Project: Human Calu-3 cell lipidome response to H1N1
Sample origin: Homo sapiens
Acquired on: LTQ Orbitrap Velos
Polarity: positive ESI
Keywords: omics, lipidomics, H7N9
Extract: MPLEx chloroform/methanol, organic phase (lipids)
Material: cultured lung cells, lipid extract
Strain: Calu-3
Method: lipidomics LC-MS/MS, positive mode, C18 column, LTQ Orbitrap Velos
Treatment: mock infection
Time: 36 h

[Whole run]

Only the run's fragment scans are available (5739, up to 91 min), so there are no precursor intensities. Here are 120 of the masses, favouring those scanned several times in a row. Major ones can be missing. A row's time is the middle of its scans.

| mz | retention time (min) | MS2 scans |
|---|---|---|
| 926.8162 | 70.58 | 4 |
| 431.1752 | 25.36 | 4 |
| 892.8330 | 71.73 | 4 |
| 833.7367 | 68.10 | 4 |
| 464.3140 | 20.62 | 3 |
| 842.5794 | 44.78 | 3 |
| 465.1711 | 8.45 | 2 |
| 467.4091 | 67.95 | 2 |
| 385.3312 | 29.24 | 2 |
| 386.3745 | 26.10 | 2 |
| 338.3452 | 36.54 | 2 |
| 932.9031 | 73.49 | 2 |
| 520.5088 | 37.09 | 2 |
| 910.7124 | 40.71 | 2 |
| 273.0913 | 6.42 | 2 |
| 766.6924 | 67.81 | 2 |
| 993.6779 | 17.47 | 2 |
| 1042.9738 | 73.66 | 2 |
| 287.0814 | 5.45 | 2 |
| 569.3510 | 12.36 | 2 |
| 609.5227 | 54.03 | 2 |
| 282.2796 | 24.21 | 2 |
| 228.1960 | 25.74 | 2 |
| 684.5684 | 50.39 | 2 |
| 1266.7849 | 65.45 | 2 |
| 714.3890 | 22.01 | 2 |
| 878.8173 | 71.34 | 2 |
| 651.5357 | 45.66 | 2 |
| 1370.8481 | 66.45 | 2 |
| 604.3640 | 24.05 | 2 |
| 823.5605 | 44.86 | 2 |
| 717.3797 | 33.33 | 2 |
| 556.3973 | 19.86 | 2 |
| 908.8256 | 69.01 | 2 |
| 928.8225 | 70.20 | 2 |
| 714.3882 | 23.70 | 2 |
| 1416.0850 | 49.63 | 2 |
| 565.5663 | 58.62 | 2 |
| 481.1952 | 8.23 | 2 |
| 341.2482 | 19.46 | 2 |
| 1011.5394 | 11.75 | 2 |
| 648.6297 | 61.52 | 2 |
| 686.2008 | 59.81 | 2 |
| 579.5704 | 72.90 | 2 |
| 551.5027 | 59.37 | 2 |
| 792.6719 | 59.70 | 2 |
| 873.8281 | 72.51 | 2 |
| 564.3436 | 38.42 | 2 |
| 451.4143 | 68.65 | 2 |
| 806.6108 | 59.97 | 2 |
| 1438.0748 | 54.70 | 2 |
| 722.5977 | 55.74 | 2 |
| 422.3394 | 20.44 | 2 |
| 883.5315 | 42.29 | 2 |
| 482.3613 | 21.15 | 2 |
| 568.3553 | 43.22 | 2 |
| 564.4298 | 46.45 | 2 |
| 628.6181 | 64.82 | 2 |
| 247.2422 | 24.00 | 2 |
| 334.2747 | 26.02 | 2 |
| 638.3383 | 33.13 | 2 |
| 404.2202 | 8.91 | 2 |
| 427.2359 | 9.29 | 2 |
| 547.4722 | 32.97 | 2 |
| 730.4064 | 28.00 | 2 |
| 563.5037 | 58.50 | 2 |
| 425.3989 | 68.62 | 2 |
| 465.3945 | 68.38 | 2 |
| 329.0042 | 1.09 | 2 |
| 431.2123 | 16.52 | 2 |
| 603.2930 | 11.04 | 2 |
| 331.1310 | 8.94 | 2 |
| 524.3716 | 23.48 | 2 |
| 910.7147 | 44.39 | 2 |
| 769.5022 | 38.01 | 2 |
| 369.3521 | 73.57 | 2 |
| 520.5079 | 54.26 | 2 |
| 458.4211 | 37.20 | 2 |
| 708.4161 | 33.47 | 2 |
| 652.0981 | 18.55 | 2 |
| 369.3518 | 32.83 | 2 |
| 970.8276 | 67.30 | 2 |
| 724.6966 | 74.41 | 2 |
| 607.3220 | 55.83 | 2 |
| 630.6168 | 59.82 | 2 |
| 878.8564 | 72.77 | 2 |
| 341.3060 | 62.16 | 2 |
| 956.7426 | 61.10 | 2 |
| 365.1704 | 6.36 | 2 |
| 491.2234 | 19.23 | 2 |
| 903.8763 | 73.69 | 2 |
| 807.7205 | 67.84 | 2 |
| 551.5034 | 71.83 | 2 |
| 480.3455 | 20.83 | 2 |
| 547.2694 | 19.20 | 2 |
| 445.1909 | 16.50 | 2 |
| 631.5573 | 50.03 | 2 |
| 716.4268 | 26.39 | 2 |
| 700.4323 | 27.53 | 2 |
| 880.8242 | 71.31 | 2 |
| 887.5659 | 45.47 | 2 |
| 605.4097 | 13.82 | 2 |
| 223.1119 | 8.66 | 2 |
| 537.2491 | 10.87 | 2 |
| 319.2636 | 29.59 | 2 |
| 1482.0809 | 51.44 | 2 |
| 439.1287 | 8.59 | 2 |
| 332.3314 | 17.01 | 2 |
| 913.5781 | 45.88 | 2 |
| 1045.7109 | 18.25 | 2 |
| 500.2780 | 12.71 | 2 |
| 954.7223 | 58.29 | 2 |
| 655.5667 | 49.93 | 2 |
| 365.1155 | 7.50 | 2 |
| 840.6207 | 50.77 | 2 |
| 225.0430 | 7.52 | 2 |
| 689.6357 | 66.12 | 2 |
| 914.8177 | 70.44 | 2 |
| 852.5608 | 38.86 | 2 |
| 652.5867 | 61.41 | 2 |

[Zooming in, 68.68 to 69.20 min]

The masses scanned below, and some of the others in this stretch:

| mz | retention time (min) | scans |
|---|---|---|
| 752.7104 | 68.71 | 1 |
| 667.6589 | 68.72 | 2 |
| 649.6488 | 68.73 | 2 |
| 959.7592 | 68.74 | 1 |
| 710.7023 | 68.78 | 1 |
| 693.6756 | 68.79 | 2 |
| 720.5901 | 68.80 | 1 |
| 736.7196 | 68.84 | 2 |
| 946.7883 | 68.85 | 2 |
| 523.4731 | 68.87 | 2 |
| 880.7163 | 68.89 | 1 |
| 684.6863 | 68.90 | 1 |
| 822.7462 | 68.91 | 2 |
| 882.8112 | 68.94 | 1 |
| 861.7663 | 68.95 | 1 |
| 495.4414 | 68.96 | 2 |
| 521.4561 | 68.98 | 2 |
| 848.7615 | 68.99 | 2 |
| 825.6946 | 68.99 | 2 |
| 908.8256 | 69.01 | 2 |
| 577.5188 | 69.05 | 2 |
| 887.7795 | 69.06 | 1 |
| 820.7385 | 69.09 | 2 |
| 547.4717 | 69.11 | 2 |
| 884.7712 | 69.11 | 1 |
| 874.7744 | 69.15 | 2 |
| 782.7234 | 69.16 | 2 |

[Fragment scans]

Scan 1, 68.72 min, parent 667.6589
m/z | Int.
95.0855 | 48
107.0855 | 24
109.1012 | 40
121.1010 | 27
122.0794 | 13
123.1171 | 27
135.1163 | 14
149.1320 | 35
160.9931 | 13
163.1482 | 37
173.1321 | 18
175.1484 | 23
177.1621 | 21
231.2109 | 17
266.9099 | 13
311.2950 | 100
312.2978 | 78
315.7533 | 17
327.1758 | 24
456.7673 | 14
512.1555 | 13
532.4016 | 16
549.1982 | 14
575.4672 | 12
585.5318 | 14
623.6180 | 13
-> By mass alone: 173.1321 C13H17+, 163.1482 C12H19+, 149.1320 C11H17+, 135.1163 C10H15+, 123.1171 C9H15+, 121.1010 C9H13+, 109.1012 C8H13+, 107.0855 C8H11+, 95.0855 C7H11+. No confident formula. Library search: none.

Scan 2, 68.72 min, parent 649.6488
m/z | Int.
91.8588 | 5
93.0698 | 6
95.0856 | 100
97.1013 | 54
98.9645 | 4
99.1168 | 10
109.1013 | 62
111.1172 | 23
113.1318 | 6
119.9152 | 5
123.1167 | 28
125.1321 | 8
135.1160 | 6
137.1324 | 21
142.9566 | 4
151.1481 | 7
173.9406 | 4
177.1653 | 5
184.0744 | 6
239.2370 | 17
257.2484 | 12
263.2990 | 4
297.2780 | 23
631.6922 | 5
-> Formula candidates: C43H85O3+, score 0.81. If right, neutral C43H84O3, [M+H]+. Assuming C43H85O3+: fragments: 297.2780 C19H37O2+, 257.2484 C16H33O2+, 239.2370 C16H31O+, 151.1481 C11H19+, 137.1324 C10H17+, 135.1160 C10H15+, 125.1321 C9H17+, 123.1167 C9H15+, 113.1318 C8H17+, 111.1172 C8H15+, 109.1013 C8H13+, 99.1168 C7H15+, 97.1013 C7H13+, 95.0856 C7H11+, 93.0698 C7H9+. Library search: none.

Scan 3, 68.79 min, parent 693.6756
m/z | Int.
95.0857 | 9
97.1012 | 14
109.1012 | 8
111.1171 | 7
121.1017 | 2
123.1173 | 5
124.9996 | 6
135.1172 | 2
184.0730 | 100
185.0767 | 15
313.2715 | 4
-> By mass alone: 123.1173 C9H15+, 111.1171 C8H15+, 109.1012 C8H13+, 97.1012 C7H13+, 95.0857 C7H11+. No confident formula. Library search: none.

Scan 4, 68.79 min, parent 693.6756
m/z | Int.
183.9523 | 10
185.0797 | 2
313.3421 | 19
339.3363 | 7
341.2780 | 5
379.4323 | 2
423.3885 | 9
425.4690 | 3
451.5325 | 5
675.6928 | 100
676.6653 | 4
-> Ion formula probably C45H89O4+. This scan alone may not settle the call. Some main peaks are unassigned, so the spectrum may be mixed.

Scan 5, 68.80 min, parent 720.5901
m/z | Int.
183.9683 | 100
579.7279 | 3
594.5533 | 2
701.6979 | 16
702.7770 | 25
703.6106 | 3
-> Ion formula probably C40H83NO7P+. Some main peaks are unassigned, so the spectrum may be mixed.

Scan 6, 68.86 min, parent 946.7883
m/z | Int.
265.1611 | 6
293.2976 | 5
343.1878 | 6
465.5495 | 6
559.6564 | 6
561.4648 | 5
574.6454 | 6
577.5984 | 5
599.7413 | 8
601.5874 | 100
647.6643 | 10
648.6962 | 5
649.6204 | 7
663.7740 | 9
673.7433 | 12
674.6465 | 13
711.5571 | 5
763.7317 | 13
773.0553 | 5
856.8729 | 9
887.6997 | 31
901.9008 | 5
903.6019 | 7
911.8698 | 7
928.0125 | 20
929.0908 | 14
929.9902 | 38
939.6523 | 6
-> Ion formula probably C61H104NO6+.

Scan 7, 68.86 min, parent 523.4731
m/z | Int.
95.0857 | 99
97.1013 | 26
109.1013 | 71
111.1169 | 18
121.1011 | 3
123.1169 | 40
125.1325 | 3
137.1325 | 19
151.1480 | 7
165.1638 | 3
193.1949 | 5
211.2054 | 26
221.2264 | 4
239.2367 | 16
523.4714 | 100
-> Ion formula C33H63O4+; adduct and structure open. Likely class: Glycerolipids.
Peak assignments:
  95.0857 C7H11+
  97.1013 C7H13+
  109.1013 C8H13+
  111.1169 C8H15+
  123.1169 C9H15+
  137.1325 C10H17+
  151.1480 C11H19+
  193.1949 C14H25+
  211.2054 C14H27O+
  239.2367 C16H31O+
  523.4714 precursor

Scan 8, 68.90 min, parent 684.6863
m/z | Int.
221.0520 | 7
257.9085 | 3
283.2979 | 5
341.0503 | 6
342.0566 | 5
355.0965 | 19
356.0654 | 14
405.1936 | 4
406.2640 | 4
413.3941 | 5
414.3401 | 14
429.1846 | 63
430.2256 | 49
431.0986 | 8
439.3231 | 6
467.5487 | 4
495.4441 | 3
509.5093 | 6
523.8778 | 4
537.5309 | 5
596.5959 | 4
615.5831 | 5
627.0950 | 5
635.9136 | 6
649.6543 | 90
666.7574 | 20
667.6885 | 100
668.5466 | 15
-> Reads as siloxane background ion. This scan alone may not settle the call.

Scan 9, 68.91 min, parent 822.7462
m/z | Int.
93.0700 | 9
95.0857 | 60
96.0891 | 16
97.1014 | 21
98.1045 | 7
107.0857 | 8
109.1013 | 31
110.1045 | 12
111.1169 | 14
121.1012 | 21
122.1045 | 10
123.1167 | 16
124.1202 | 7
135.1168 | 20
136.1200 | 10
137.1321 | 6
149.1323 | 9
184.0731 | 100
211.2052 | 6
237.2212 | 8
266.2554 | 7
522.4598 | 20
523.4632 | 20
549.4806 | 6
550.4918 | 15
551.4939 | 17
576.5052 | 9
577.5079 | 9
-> By mass alone: 149.1323 C11H17+, 137.1321 C10H17+, 135.1168 C10H15+, 123.1167 C9H15+, 121.1012 C9H13+, 111.1169 C8H15+, 109.1013 C8H13+, 107.0857 C8H11+, 97.1014 C7H13+, 95.0857 C7H11+, 93.0700 C7H9+. No confident formula. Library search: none.

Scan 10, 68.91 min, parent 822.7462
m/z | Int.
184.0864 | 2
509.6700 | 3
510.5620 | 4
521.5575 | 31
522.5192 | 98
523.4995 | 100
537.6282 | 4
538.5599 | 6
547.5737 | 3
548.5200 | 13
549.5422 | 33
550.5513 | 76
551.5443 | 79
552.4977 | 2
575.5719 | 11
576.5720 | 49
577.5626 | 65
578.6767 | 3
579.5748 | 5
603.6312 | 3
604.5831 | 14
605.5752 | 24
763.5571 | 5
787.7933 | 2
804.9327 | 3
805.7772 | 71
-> Ion formula probably C51H98NO6+. The selected precursor is its M+2 isotope peak.

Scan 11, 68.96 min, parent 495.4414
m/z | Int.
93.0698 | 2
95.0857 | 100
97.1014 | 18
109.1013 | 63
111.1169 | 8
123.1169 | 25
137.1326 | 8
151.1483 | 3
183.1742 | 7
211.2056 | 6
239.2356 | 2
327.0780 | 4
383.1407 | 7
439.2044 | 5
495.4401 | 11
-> Ion formula C31H59O4+; adduct and structure open. Likely class: Glycerolipids.
Peak assignments:
  95.0857 C7H11+
  97.1014 C7H13+
  109.1013 C8H13+
  111.1169 C8H15+
  123.1169 C9H15+
  137.1326 C10H17+
  183.1742 C12H23O+
  211.2056 C14H27O+
  495.4401 precursor

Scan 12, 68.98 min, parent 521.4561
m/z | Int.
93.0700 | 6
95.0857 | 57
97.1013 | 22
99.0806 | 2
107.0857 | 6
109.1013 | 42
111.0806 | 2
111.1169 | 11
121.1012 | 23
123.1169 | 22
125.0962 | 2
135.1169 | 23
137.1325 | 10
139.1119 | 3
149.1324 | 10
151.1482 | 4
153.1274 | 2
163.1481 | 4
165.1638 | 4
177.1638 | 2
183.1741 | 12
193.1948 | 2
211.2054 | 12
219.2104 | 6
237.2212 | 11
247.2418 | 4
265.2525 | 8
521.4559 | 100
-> Ion formula C33H61O4+; adduct and structure open. Likely class: Glycerolipids.
Peak assignments:
  93.0700 C7H9+
  95.0857 C7H11+
  97.1013 C7H13+
  107.0857 C8H11+
  109.1013 C8H13+
  111.0806 C7H11O+
  111.1169 C8H15+
  121.1012 C9H13+
  123.1169 C9H15+
  135.1169 C10H15+
  137.1325 C10H17+
  139.1119 C9H15O+
  149.1324 C11H17+
  151.1482 C11H19+
  163.1481 C12H19+
  165.1638 C12H21+
  183.1741 C12H23O+
  211.2054 C14H27O+
  219.2104 C16H27+
  237.2212 C16H29O+
  247.2418 C18H31+
  265.2525 C18H33O+
  521.4559 precursor

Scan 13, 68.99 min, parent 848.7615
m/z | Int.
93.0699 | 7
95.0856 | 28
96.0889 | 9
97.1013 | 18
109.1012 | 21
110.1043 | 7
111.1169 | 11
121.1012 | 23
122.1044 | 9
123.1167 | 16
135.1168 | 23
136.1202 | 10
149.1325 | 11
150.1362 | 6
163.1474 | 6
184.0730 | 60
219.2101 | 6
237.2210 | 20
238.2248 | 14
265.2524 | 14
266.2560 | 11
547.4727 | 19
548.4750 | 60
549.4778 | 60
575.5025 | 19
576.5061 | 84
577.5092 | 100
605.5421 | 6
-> By mass alone: 149.1325 C11H17+, 135.1168 C10H15+, 123.1167 C9H15+, 121.1012 C9H13+, 111.1169 C8H15+, 109.1012 C8H13+, 97.1013 C7H13+, 95.0856 C7H11+, 93.0699 C7H9+. No confident formula. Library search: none.

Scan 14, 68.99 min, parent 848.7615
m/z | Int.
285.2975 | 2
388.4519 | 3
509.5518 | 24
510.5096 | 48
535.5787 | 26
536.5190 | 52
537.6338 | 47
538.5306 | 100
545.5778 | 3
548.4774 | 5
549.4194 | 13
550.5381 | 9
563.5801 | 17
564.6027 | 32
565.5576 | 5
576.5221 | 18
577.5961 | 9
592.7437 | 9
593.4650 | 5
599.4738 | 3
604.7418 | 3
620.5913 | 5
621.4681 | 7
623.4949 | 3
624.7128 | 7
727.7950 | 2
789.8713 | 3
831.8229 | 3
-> Ion formula probably C53H100NO6+. The selected precursor is its M+2 isotope peak.

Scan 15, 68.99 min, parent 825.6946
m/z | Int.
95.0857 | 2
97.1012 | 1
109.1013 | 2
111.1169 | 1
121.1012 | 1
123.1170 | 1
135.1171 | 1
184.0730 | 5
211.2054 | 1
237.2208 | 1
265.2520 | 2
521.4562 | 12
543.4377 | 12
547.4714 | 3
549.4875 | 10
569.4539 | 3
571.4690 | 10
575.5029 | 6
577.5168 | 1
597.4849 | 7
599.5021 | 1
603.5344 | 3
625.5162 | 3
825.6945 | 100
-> By mass alone: 135.1171 C10H15+, 123.1170 C9H15+, 121.1012 C9H13+, 111.1169 C8H15+, 109.1013 C8H13+, 97.1012 C7H13+, 95.0857 C7H11+. No confident formula. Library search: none.

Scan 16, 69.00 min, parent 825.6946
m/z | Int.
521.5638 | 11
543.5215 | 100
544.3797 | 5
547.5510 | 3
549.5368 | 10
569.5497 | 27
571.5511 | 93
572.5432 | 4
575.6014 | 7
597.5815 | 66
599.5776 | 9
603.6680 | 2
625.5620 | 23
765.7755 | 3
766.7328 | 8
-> Ion formula C51H94NaO6+; adduct and structure open. This scan alone may not settle the call.

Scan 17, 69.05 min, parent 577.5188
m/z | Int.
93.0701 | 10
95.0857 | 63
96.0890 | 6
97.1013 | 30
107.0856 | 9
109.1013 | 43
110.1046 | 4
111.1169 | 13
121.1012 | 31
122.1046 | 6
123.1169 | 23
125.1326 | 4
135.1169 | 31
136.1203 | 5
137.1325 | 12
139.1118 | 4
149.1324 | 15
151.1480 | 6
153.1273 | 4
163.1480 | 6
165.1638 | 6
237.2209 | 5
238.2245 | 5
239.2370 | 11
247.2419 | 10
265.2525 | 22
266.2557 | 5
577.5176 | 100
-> Ion formula C37H69O4+; adduct and structure open. Likely class: Glycerolipids.
Peak assignments:
  93.0701 C7H9+
  95.0857 C7H11+
  97.1013 C7H13+
  107.0856 C8H11+
  109.1013 C8H13+
  111.1169 C8H15+
  121.1012 C9H13+
  123.1169 C9H15+
  125.1326 C9H17+
  135.1169 C10H15+
  137.1325 C10H17+
  139.1118 C9H15O+
  149.1324 C11H17+
  151.1480 C11H19+
  153.1273 C10H17O+
  163.1480 C12H19+
  165.1638 C12H21+
  237.2209 C16H29O+
  239.2370 C16H31O+
  247.2419 C18H31+
  265.2525 C18H33O+
  577.5176 precursor

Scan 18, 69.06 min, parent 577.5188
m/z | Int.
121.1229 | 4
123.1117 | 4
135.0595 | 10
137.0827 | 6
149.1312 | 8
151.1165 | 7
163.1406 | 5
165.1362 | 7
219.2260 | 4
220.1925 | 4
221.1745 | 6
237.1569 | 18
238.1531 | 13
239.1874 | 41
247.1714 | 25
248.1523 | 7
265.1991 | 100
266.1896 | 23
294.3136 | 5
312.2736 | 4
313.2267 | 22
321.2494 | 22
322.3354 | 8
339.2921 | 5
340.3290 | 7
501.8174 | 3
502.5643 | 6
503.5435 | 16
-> Ion formula C37H69O4+; adduct and structure open. This scan alone may not settle the call.

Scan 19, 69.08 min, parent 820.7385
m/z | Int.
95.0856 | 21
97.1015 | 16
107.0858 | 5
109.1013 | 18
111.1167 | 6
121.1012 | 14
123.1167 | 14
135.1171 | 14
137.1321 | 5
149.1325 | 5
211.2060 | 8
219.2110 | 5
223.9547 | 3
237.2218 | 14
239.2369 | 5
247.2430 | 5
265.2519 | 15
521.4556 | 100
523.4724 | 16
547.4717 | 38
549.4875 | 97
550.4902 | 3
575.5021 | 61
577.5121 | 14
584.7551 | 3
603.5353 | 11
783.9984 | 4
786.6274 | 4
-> Level 3: TG 48:2 | C51H94O6 | [M+NH4]+.
Peak assignments:
  95.0856 C7H11+
  97.1015 C7H13+
  107.0858 C8H11+
  109.1013 C8H13+
  111.1167 C8H15+
  121.1012 C9H13+
  123.1167 C9H15+
  135.1171 C10H15+
  137.1321 C10H17+
  149.1325 C11H17+
  211.2060 C14H27O+
  219.2110 C16H27+
  237.2218 C16H29O+
  239.2369 C16H31O+
  247.2430 C18H31+
  265.2519 C18H33O+
  521.4556 C33H61O4+
  523.4724 C33H63O4+
  547.4717 C35H63O4+
  549.4875 C35H65O4+
  575.5021 C37H67O4+
  603.5353 C39H71O4+

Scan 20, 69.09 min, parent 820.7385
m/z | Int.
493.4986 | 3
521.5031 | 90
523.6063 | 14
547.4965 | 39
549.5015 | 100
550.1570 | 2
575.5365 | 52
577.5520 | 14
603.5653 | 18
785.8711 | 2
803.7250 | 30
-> Ion formula C51H98NO6+; adduct and structure open. This scan alone may not settle the call.

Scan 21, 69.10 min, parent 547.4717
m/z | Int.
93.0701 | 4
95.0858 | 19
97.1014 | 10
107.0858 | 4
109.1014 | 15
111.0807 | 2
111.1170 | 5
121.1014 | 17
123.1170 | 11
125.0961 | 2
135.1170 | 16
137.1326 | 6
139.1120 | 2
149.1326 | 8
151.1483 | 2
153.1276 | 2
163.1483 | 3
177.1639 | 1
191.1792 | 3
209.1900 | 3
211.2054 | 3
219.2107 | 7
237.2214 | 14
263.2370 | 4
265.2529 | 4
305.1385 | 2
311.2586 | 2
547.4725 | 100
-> Ion formula C35H63O4+; adduct and structure open. Likely class: Glycerolipids.
Peak assignments:
  93.0701 C7H9+
  95.0858 C7H11+
  97.1014 C7H13+
  107.0858 C8H11+
  109.1014 C8H13+
  111.0807 C7H11O+
  111.1170 C8H15+
  121.1014 C9H13+
  123.1170 C9H15+
  125.0961 C8H13O+
  135.1170 C10H15+
  137.1326 C10H17+
  139.1120 C9H15O+
  149.1326 C11H17+
  151.1483 C11H19+
  153.1276 C10H17O+
  163.1483 C12H19+
  177.1639 C13H21+
  191.1792 C14H23+
  209.1900 C14H25O+
  211.2054 C14H27O+
  219.2107 C16H27+
  237.2214 C16H29O+
  263.2370 C18H31O+
  265.2529 C18H33O+
  311.2586 C19H35O3+
  547.4725 precursor

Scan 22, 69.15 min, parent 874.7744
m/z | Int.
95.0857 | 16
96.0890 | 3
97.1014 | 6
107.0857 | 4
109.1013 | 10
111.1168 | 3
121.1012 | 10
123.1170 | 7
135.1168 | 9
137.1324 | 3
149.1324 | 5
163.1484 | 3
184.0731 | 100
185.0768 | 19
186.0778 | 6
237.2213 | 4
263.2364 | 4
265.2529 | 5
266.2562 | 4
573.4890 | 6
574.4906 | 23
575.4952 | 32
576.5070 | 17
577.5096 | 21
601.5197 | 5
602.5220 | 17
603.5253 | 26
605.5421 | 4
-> By mass alone: 149.1324 C11H17+, 135.1168 C10H15+, 123.1170 C9H15+, 121.1012 C9H13+, 109.1013 C8H13+, 97.1014 C7H13+, 95.0857 C7H11+. No confident formula. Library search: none.

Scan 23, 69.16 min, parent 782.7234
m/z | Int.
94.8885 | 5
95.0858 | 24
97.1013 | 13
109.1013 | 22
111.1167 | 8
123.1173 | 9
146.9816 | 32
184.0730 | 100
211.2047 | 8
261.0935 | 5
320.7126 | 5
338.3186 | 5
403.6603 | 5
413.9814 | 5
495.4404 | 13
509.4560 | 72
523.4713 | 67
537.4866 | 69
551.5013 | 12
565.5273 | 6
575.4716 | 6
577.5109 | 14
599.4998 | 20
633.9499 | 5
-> Lipid: TG 45:0 (C48H92O6, [M+NH4]+).
Peak assignments:
  95.0858 C7H11+
  97.1013 C7H13+
  109.1013 C8H13+
  111.1167 C8H15+
  123.1173 C9H15+
  211.2047 C14H27O+
  495.4404 C31H59O4+
  509.4560 C32H61O4+
  523.4713 C33H63O4+
  537.4866 C34H65O4+
  551.5013 C35H67O4+

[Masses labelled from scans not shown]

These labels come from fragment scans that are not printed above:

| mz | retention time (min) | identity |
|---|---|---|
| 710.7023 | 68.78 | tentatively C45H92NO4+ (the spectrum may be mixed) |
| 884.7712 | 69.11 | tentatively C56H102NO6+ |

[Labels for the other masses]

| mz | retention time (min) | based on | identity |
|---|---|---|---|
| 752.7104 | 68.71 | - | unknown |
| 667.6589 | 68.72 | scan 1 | unknown |
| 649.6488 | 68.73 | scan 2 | unknown |
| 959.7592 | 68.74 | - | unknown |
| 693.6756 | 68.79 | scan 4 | tentatively C45H89O4+ (the spectrum may be mixed) |
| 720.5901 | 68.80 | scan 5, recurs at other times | tentatively C40H83NO7P+ (the spectrum may be mixed) (perhaps background, or a peak's tail) |
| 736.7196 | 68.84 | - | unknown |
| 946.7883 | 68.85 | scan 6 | tentatively C61H104NO6+ |
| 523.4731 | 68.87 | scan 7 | C33H63O4+ |
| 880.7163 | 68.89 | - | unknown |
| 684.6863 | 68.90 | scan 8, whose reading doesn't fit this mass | unknown |
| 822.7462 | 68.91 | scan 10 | perhaps an isotope peak of C51H98NO6+ |
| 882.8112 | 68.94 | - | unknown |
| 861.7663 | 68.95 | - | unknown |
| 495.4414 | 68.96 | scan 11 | C31H59O4+ |
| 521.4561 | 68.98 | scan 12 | C33H61O4+ |
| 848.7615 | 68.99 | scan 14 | perhaps an isotope peak of C53H100NO6+ |
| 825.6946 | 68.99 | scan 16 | probably C51H94NaO6+ |
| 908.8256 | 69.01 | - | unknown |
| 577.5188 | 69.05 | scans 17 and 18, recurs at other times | C37H69O4+ (perhaps background, or a peak's tail) |
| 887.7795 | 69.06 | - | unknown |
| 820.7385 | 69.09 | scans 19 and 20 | TG 48:2, C51H94O6 [M+NH4]+ |
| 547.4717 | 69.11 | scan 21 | C35H63O4+ |
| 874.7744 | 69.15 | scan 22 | unknown |
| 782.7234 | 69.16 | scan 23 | TG 45:0, C48H92O6 [M+NH4]+ |